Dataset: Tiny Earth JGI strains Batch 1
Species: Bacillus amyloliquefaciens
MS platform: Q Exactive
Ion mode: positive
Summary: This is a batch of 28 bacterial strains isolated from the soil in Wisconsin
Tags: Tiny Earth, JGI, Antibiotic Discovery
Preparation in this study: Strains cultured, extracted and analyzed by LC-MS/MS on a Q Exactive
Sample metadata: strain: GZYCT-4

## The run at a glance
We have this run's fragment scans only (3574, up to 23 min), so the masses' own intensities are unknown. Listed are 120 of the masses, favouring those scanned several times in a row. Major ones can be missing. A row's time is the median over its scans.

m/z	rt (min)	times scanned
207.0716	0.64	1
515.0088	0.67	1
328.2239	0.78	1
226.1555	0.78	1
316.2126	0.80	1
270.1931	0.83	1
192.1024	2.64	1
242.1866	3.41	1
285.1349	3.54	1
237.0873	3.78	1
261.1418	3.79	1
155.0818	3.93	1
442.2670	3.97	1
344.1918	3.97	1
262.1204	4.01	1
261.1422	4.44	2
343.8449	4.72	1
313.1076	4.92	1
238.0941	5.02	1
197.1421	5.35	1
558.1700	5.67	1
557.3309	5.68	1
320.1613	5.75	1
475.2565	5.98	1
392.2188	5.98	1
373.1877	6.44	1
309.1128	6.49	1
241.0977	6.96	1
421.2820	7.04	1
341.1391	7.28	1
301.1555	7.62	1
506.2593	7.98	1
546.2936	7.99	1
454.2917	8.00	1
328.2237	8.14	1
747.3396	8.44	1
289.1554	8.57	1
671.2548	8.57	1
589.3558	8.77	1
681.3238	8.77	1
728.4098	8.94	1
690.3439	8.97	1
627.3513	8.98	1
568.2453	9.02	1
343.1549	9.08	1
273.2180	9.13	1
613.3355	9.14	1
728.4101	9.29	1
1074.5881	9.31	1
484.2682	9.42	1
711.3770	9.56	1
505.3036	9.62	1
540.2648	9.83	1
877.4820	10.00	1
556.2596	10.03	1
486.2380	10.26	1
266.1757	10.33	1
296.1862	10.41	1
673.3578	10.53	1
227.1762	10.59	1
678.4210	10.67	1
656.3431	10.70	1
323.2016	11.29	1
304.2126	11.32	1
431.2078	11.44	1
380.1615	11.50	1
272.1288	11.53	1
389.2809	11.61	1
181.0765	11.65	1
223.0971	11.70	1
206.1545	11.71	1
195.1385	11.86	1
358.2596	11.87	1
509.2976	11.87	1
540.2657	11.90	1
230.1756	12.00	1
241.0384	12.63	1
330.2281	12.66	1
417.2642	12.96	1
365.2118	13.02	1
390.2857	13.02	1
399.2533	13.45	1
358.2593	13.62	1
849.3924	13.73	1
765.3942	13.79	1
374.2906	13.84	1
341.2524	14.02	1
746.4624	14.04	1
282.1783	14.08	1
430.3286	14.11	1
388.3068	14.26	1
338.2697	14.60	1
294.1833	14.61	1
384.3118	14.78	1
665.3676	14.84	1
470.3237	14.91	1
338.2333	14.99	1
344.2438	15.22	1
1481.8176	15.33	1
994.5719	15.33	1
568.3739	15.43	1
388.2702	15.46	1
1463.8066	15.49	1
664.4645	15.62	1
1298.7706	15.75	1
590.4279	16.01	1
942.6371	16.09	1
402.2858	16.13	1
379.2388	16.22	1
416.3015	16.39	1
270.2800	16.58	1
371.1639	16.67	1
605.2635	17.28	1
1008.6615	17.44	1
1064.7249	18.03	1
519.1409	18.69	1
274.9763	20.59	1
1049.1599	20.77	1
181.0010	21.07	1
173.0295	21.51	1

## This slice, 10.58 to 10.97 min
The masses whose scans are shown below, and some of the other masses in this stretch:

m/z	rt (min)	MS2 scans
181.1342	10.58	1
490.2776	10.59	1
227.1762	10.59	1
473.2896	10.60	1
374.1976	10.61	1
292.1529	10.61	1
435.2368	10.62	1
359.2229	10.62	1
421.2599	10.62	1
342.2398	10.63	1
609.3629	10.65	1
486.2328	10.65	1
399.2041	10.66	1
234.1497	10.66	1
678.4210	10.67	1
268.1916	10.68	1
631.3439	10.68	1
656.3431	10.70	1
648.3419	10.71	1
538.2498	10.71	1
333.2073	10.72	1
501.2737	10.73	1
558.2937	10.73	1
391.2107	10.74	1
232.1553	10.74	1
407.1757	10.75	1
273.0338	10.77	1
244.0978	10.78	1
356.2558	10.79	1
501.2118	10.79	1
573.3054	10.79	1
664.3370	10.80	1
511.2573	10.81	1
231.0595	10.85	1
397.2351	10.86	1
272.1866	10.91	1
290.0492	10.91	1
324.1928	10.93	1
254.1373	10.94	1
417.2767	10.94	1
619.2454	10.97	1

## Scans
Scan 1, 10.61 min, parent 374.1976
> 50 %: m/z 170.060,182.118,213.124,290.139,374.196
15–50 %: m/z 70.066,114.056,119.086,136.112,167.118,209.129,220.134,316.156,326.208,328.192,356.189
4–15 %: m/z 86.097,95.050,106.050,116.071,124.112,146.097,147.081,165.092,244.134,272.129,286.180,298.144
Tentative composition C21H28NO5+. Estimated probability 0.83.
Peak assignments: 374.196 = C21H28NO5+ (precursor); 328.192 = C20H26NO3+ loss of CH2O2; 316.156 = C18H22NO4+ loss of C3H6O; 298.144 = C18H20NO3+ loss of C3H8O2; 290.139 = C16H20NO4+ loss of C5H8O; 272.129 = C16H18NO3+; 244.134 = C15H18NO2+; 220.134 = C13H18NO2+; 182.118 = C10H16NO2+; 170.060 = C11H8NO+; 165.092 = C10H13O2+; 147.081 = C10H11O+; 146.097 = C10H12N+; 136.112 = C9H14N+; 124.112 = C8H14N+; 119.086 = C9H11+; 116.071 = C5H10NO2+; 114.056 = C5H8NO2+; 106.050 = C3H8NO3+; 95.050 = C6H7O+; 86.097 = C5H12N+; 70.066 = C4H8N+

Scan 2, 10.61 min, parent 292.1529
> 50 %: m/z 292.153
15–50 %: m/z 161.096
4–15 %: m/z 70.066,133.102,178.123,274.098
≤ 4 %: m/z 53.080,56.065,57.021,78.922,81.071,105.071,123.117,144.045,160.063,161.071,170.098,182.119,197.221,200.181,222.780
Ion C14H23NNaO4+, likely [M+Na]+ of C14H23NO4; structure open. This ion alone may not settle the call. Estimated probability 0.74.
Peak assignments: 292.153 = C14H23NNaO4+ (precursor); 182.119 = C10H16NO2+; 178.123 = C11H16NO+; 170.098 = C12H12N+; 161.096 = C11H13O+; 144.045 = C9H6NO+; 133.102 = C10H13+; 123.117 = C9H15+; 105.071 = C8H9+; 81.071 = C6H9+; 70.066 = C4H8N+

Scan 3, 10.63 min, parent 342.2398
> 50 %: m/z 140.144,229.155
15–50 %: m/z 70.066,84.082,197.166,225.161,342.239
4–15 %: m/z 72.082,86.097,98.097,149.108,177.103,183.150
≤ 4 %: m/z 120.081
Ion C17H32N3O4+, likely [M+H]+ of C17H31N3O4; structure open. Estimated probability 0.84. Class: Carboxylic acids and derivatives.
Peak assignments: 342.239 = C17H32N3O4+ (precursor); 229.155 = C11H21N2O3+; 225.161 = C12H21N2O2+; 197.166 = C11H21N2O+; 183.150 = C10H19N2O+; 177.103 = C10H13N2O+; 149.108 = C9H13N2+; 140.144 = C9H18N+; 98.097 = C6H12N+; 86.097 = C5H12N+; 84.082 = C5H10N+; 72.082 = C4H10N+; 70.066 = C4H8N+

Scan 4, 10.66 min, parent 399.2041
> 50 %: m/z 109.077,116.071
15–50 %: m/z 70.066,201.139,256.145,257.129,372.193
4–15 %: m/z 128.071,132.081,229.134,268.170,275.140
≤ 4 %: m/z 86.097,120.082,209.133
Ion C21H27N4O4+, likely [M+H]+ of C21H26N4O4; structure open. Estimated probability 0.98. Class: Carboxylic acids and derivatives.
Peak assignments: 372.193 = C20H26N3O4+ loss of HCN; 275.140 = C15H19N2O3+; 268.170 = C18H22NO+; 257.129 = C15H17N2O2+; 256.145 = C15H18N3O+; 229.134 = C14H17N2O+; 201.139 = C13H17N2+; 132.081 = C9H10N+; 128.071 = C6H10NO2+; 116.071 = C5H10NO2+; 109.077 = C6H9N2+; 70.066 = C4H8N+
Possible structures for C21H26N4O4 [M+H]+ (probability): N#CCN1CCCC1C(=O)NC(Cc1ccccc1)C(=O)N1CCCC1C(=O)O (in silico): 17%; none of these: 83%

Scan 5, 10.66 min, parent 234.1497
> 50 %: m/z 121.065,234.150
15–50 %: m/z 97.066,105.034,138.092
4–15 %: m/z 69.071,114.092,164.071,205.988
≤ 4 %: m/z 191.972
Composition C14H20NO2+; not identified further. Estimated probability 1.00. Class: Phenols.
Peak assignments: 234.150 = C14H20NO2+ (precursor); 164.071 = C9H10NO2+ loss of C5H10; 138.092 = C8H12NO+ loss of C6H8O; 121.065 = C8H9O+; 114.092 = C6H12NO+; 105.034 = C7H5O+; 97.066 = C6H9O+; 69.071 = C5H9+

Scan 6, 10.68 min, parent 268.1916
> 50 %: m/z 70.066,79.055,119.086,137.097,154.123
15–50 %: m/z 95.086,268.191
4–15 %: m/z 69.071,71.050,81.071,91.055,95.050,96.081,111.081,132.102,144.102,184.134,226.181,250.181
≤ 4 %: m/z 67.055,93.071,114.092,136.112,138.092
Composition C15H26NO3+; not identified further. Estimated probability 1.00.
Peak assignments: 268.191 = C15H26NO3+ (precursor); 250.181 = C15H24NO2+ loss of H2O; 226.181 = C13H24NO2+ loss of C2H2O; 184.134 = C10H18NO2+ loss of C5H8O; 154.123 = C9H16NO+; 144.102 = C7H14NO2+; 137.097 = C9H13O+; 132.102 = C6H14NO2+; 119.086 = C9H11+; 111.081 = C7H11O+; 96.081 = C6H10N+; 95.086 = C7H11+; 95.050 = C6H7O+; 91.055 = C7H7+; 81.071 = C6H9+; 79.055 = C6H7+; 71.050 = C4H7O+; 70.066 = C4H8N+; 69.071 = C5H9+

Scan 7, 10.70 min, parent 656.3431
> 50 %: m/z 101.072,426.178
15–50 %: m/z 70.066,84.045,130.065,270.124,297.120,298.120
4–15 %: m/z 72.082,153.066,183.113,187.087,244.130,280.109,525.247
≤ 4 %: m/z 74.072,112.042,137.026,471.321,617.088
Ion C32H46N7O8+, likely [M+H]+ of C32H45N7O8; structure open. Estimated probability 0.95.
Peak assignments: 525.247 = C26H33N6O6+; 426.178 = C21H24N5O5+; 298.120 = C16H16N3O3+; 297.120 = C12H17N4O5+; 280.109 = C16H14N3O2+; 270.124 = C15H16N3O2+; 244.130 = C10H18N3O4+; 187.087 = C11H11N2O+; 183.113 = C9H15N2O2+; 153.066 = C7H9N2O2+; 130.065 = C9H8N+; 101.072 = C4H9N2O+; 84.045 = C4H6NO+; 72.082 = C4H10N+; 70.066 = C4H8N+
Possible structures for C32H45N7O8 [M+H]+ (probability): CC(C)CC(NC(=O)C(NC(=O)C(CCC(N)=O)NC(=O)C(Cc1c[nH]c2ccccc12)NC(=O)C1CCC(=O)N1)C(C)C)C(=O)O (in silico): 17%; CCC(C)C(NC(=O)C(NC(=O)C(CCC(N)=O)NC(=O)C(Cc1c[nH]c2ccccc12)NC(=O)C1CCC(=O)N1)C(C)C)C(=O)O (in silico): 4%; none of these: 79%

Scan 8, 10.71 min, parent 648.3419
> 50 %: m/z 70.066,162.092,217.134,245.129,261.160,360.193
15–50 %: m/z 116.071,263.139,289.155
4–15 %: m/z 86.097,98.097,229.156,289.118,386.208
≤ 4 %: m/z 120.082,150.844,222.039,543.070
Ion C35H46N5O7+, likely [M+H]+ of C35H45N5O7; structure open. Estimated probability 0.79.
Peak assignments: 360.193 = C19H26N3O4+; 289.155 = C16H21N2O3+; 263.139 = C14H19N2O3+; 261.160 = C15H21N2O2+; 245.129 = C14H17N2O2+; 229.156 = C11H21N2O3+; 217.134 = C13H17N2O+; 162.092 = C10H12NO+; 116.071 = C5H10NO2+; 98.097 = C6H12N+; 86.097 = C5H12N+; 70.066 = C4H8N+

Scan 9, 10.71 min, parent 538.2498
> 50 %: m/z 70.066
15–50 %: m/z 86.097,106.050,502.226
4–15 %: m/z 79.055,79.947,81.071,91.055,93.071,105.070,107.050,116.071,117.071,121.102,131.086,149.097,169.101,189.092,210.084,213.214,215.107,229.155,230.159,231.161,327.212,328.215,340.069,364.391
Tentative composition C27H40NO8S+. A better scan would help confirm this. Estimated probability 0.87.
Peak assignments: 502.226 = C27H36NO6S+ loss of 2 H2O; 327.212 = C25H27+; 230.159 = C12H24NOS+; 215.107 = C14H15O2+; 189.092 = C12H13O2+; 169.101 = C13H13+; 149.097 = C10H13O+; 131.086 = C10H11+; 121.102 = C9H13+; 117.071 = C9H9+; 116.071 = C5H10NO2+; 107.050 = C7H7O+; 106.050 = C3H8NO3+; 105.070 = C8H9+; 93.071 = C7H9+; 91.055 = C7H7+; 86.097 = C5H12N+; 81.071 = C6H9+; 79.055 = C6H7+; 70.066 = C4H8N+

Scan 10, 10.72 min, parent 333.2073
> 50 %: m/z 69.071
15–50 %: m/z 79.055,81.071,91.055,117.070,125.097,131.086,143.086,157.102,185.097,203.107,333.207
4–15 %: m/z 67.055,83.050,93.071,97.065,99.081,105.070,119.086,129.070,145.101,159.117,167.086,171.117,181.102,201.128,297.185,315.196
Composition C20H29O4+; not identified further. Estimated probability 1.00.
Peak assignments: 333.207 = C20H29O4+ (precursor); 315.196 = C20H27O3+ loss of H2O; 297.185 = C20H25O2+ loss of 2 H2O; 203.107 = C13H15O2+; 201.128 = C14H17O+; 185.097 = C13H13O+; 181.102 = C14H13+; 171.117 = C13H15+; 167.086 = C13H11+; 159.117 = C12H15+; 157.102 = C12H13+; 145.101 = C11H13+; 143.086 = C11H11+; 131.086 = C10H11+; 129.070 = C10H9+; 125.097 = C8H13O+; 119.086 = C9H11+; 117.070 = C9H9+; 105.070 = C8H9+; 99.081 = C6H11O+; 97.065 = C6H9O+; 93.071 = C7H9+; 91.055 = C7H7+; 83.050 = C5H7O+; 81.071 = C6H9+; 79.055 = C6H7+; 69.071 = C5H9+; 67.055 = C5H7+

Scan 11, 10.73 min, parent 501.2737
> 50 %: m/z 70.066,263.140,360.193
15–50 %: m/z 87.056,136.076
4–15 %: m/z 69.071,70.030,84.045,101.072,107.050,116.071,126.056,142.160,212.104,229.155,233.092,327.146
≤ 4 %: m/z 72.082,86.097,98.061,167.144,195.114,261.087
[M+H]+ of C27H32N8O2; best candidate, uncertain: Adavosertib, C=CCn1c(=O)c2cnc(Nc3ccc(N4CCN(C)CC4)cc3)nc2n1-c1cccc(C(C)(C)O)n1. Estimated probability 0.58.
Peak assignments: 142.160 = C9H20N+; 136.076 = C8H10NO+; 126.056 = C6H8NO2+; 116.071 = C5H10NO2+; 107.050 = C7H7O+; 101.072 = C4H9N2O+; 87.056 = C3H7N2O+; 84.045 = C4H6NO+; 70.066 = C4H8N+; 70.030 = C3H4NO+; 69.071 = C5H9+
Possible structures for C27H32N8O2 [M+H]+ (probability): Adavosertib, C=CCn1c(=O)c2cnc(Nc3ccc(N4CCN(C)CC4)cc3)nc2n1-c1cccc(C(C)(C)O)n1: 58%; none of these: 42%

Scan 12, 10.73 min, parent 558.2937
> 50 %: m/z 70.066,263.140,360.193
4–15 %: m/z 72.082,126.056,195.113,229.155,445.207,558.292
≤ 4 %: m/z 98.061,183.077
Ion C28H40N5O7+, likely [M+H]+ of C28H39N5O7; structure open. Estimated probability 0.97.
Peak assignments: 558.292 = C28H40N5O7+ (precursor); 360.193 = C19H26N3O4+; 263.140 = C14H19N2O3+; 229.155 = C11H21N2O3+; 195.113 = C10H15N2O2+; 126.056 = C6H8NO2+; 72.082 = C4H10N+; 70.066 = C4H8N+

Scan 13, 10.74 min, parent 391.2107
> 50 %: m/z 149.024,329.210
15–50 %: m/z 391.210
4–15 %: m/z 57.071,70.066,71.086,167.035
No confident match or formula.

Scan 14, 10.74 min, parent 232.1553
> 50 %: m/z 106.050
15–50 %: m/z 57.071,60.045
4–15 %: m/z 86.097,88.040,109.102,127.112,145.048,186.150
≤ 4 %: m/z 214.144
C11H21NO4, seen as [M+H]+. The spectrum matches Ser-C8:0, CCCCCCCC(=O)NC(CO)C(=O)O (MSI level 2).
Peak assignments: 214.144 = C11H20NO3+ loss of H2O; 127.112 = C8H15O+ from *C(=O)CCCCCCC; 109.102 = C8H13+; 106.050 = C3H8NO3+; 88.040 = C3H6NO2+; 60.045 = C2H6NO+; 57.071 = C4H9+ from *CCCC

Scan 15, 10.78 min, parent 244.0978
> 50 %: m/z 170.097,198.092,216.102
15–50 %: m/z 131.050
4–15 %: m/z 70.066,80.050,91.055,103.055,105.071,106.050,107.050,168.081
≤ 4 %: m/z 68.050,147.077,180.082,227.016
Likely 2-(2-formylpyrrol-1-yl)-3-phenylpropanoic acid, O=Cc1cccn1C(Cc1ccccc1)C(=O)O (C14H13NO3, [M+H]+). Estimated probability 0.70.
Peak assignments: 216.102 = C13H14NO2+ loss of CO; 198.092 = C13H12NO+ loss of CH2O2; 170.097 = C12H12N+ loss of C2H2O3; 168.081 = C12H10N+ loss of C2H4O3; 131.050 = C9H7O+; 107.050 = C7H7O+; 106.050 = C3H8NO3+; 105.071 = C8H9+; 103.055 = C8H7+; 91.055 = C7H7+ benzyl/tropylium; 80.050 = C5H6N+; 70.066 = C4H8N+
Possible structures for C14H13NO3 [M+H]+ (probability): 2-(2-formylpyrrol-1-yl)-3-phenylpropanoic acid, O=Cc1cccn1C(Cc1ccccc1)C(=O)O: 70%; O=C(O)C1=CCC2C(Cc3ccccc3)C(=O)N12: 4%; none of these: 26%

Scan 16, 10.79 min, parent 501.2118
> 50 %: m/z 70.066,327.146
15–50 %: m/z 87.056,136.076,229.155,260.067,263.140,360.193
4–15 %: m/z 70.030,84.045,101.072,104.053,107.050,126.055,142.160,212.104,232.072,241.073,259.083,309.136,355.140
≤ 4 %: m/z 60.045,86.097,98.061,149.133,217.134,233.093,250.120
Precursor loses C2H8NO4P to 360.193. By mass alone: 142.160 C9H20N+, 136.076 C8H10NO+, 101.072 C4H9N2O+, 87.056 C3H7N2O+, 84.045 C4H6NO+. Possible markers: 136.076 (tyrosine immonium).

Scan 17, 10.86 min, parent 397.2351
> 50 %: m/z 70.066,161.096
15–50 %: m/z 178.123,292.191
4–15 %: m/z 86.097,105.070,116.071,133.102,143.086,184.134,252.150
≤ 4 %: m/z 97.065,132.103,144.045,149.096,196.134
By mass alone: 133.102 C10H13+, 116.071 C5H10NO2+, 105.070 C8H9+.

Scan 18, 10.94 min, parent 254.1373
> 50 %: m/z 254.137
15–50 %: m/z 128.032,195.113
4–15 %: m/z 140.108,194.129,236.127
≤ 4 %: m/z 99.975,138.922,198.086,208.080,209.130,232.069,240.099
Ion C11H21NNaO4+, likely [M+Na]+ of C11H21NO4; structure open. Estimated probability 0.87. Class: Carboxylic acids and derivatives. This ion alone may not settle the call.
Peak assignments: 254.137 = C11H21NNaO4+ (precursor); 236.127 = C11H19NNaO3+ loss of H2O; 140.108 = C8H14NO+; 128.032 = C3H7NNaO3+

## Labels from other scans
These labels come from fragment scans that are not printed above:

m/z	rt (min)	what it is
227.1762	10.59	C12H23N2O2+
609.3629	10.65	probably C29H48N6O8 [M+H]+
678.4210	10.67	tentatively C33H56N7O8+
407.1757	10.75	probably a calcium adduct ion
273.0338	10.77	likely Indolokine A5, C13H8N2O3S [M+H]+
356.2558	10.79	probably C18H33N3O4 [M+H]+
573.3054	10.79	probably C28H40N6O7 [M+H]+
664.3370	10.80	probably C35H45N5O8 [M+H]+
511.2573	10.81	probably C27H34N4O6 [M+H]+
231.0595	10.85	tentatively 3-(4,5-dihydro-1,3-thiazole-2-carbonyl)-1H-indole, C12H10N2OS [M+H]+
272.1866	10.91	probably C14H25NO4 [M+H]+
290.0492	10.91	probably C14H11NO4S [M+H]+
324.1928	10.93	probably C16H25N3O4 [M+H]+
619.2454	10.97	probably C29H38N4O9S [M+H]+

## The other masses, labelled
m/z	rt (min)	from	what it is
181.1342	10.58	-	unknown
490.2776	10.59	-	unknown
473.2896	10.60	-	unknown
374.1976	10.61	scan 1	tentatively C21H28NO5+
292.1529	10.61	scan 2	probably C14H23NO4 [M+Na]+
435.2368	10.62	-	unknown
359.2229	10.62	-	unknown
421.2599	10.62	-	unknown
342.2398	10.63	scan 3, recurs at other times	probably C17H31N3O4 [M+H]+ (perhaps background, or a peak's tail)
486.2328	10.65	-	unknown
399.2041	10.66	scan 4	probably C21H26N4O4 [M+H]+
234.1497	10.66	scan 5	C14H20NO2+
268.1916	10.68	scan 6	C15H26NO3+
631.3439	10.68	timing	probably [M+Na]+ of the molecule that gives 609.3629 (C29H48N6O8)
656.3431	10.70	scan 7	probably C32H45N7O8 [M+H]+
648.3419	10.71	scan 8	probably C35H45N5O7 [M+H]+
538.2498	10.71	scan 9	tentatively C27H40NO8S+
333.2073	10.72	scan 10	C20H29O4+
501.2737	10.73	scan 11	tentatively Adavosertib, C27H32N8O2 [M+H]+
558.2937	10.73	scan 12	probably C28H39N5O7 [M+H]+
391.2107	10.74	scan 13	unknown
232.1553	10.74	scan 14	putatively Ser-C8:0, C11H21NO4 [M+H]+
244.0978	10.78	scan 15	likely 2-(2-formylpyrrol-1-yl)-3-phenylpropanoic acid, C14H13NO3 [M+H]+
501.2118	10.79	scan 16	unknown
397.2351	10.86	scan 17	unknown
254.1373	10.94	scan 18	probably C11H21NO4 [M+Na]+
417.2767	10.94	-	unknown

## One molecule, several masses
- At 10.65 min, 2 masses probably come from one molecule, C29H48N6O8: 609.3629 [M+H]+ and 631.3439 [M+Na]+.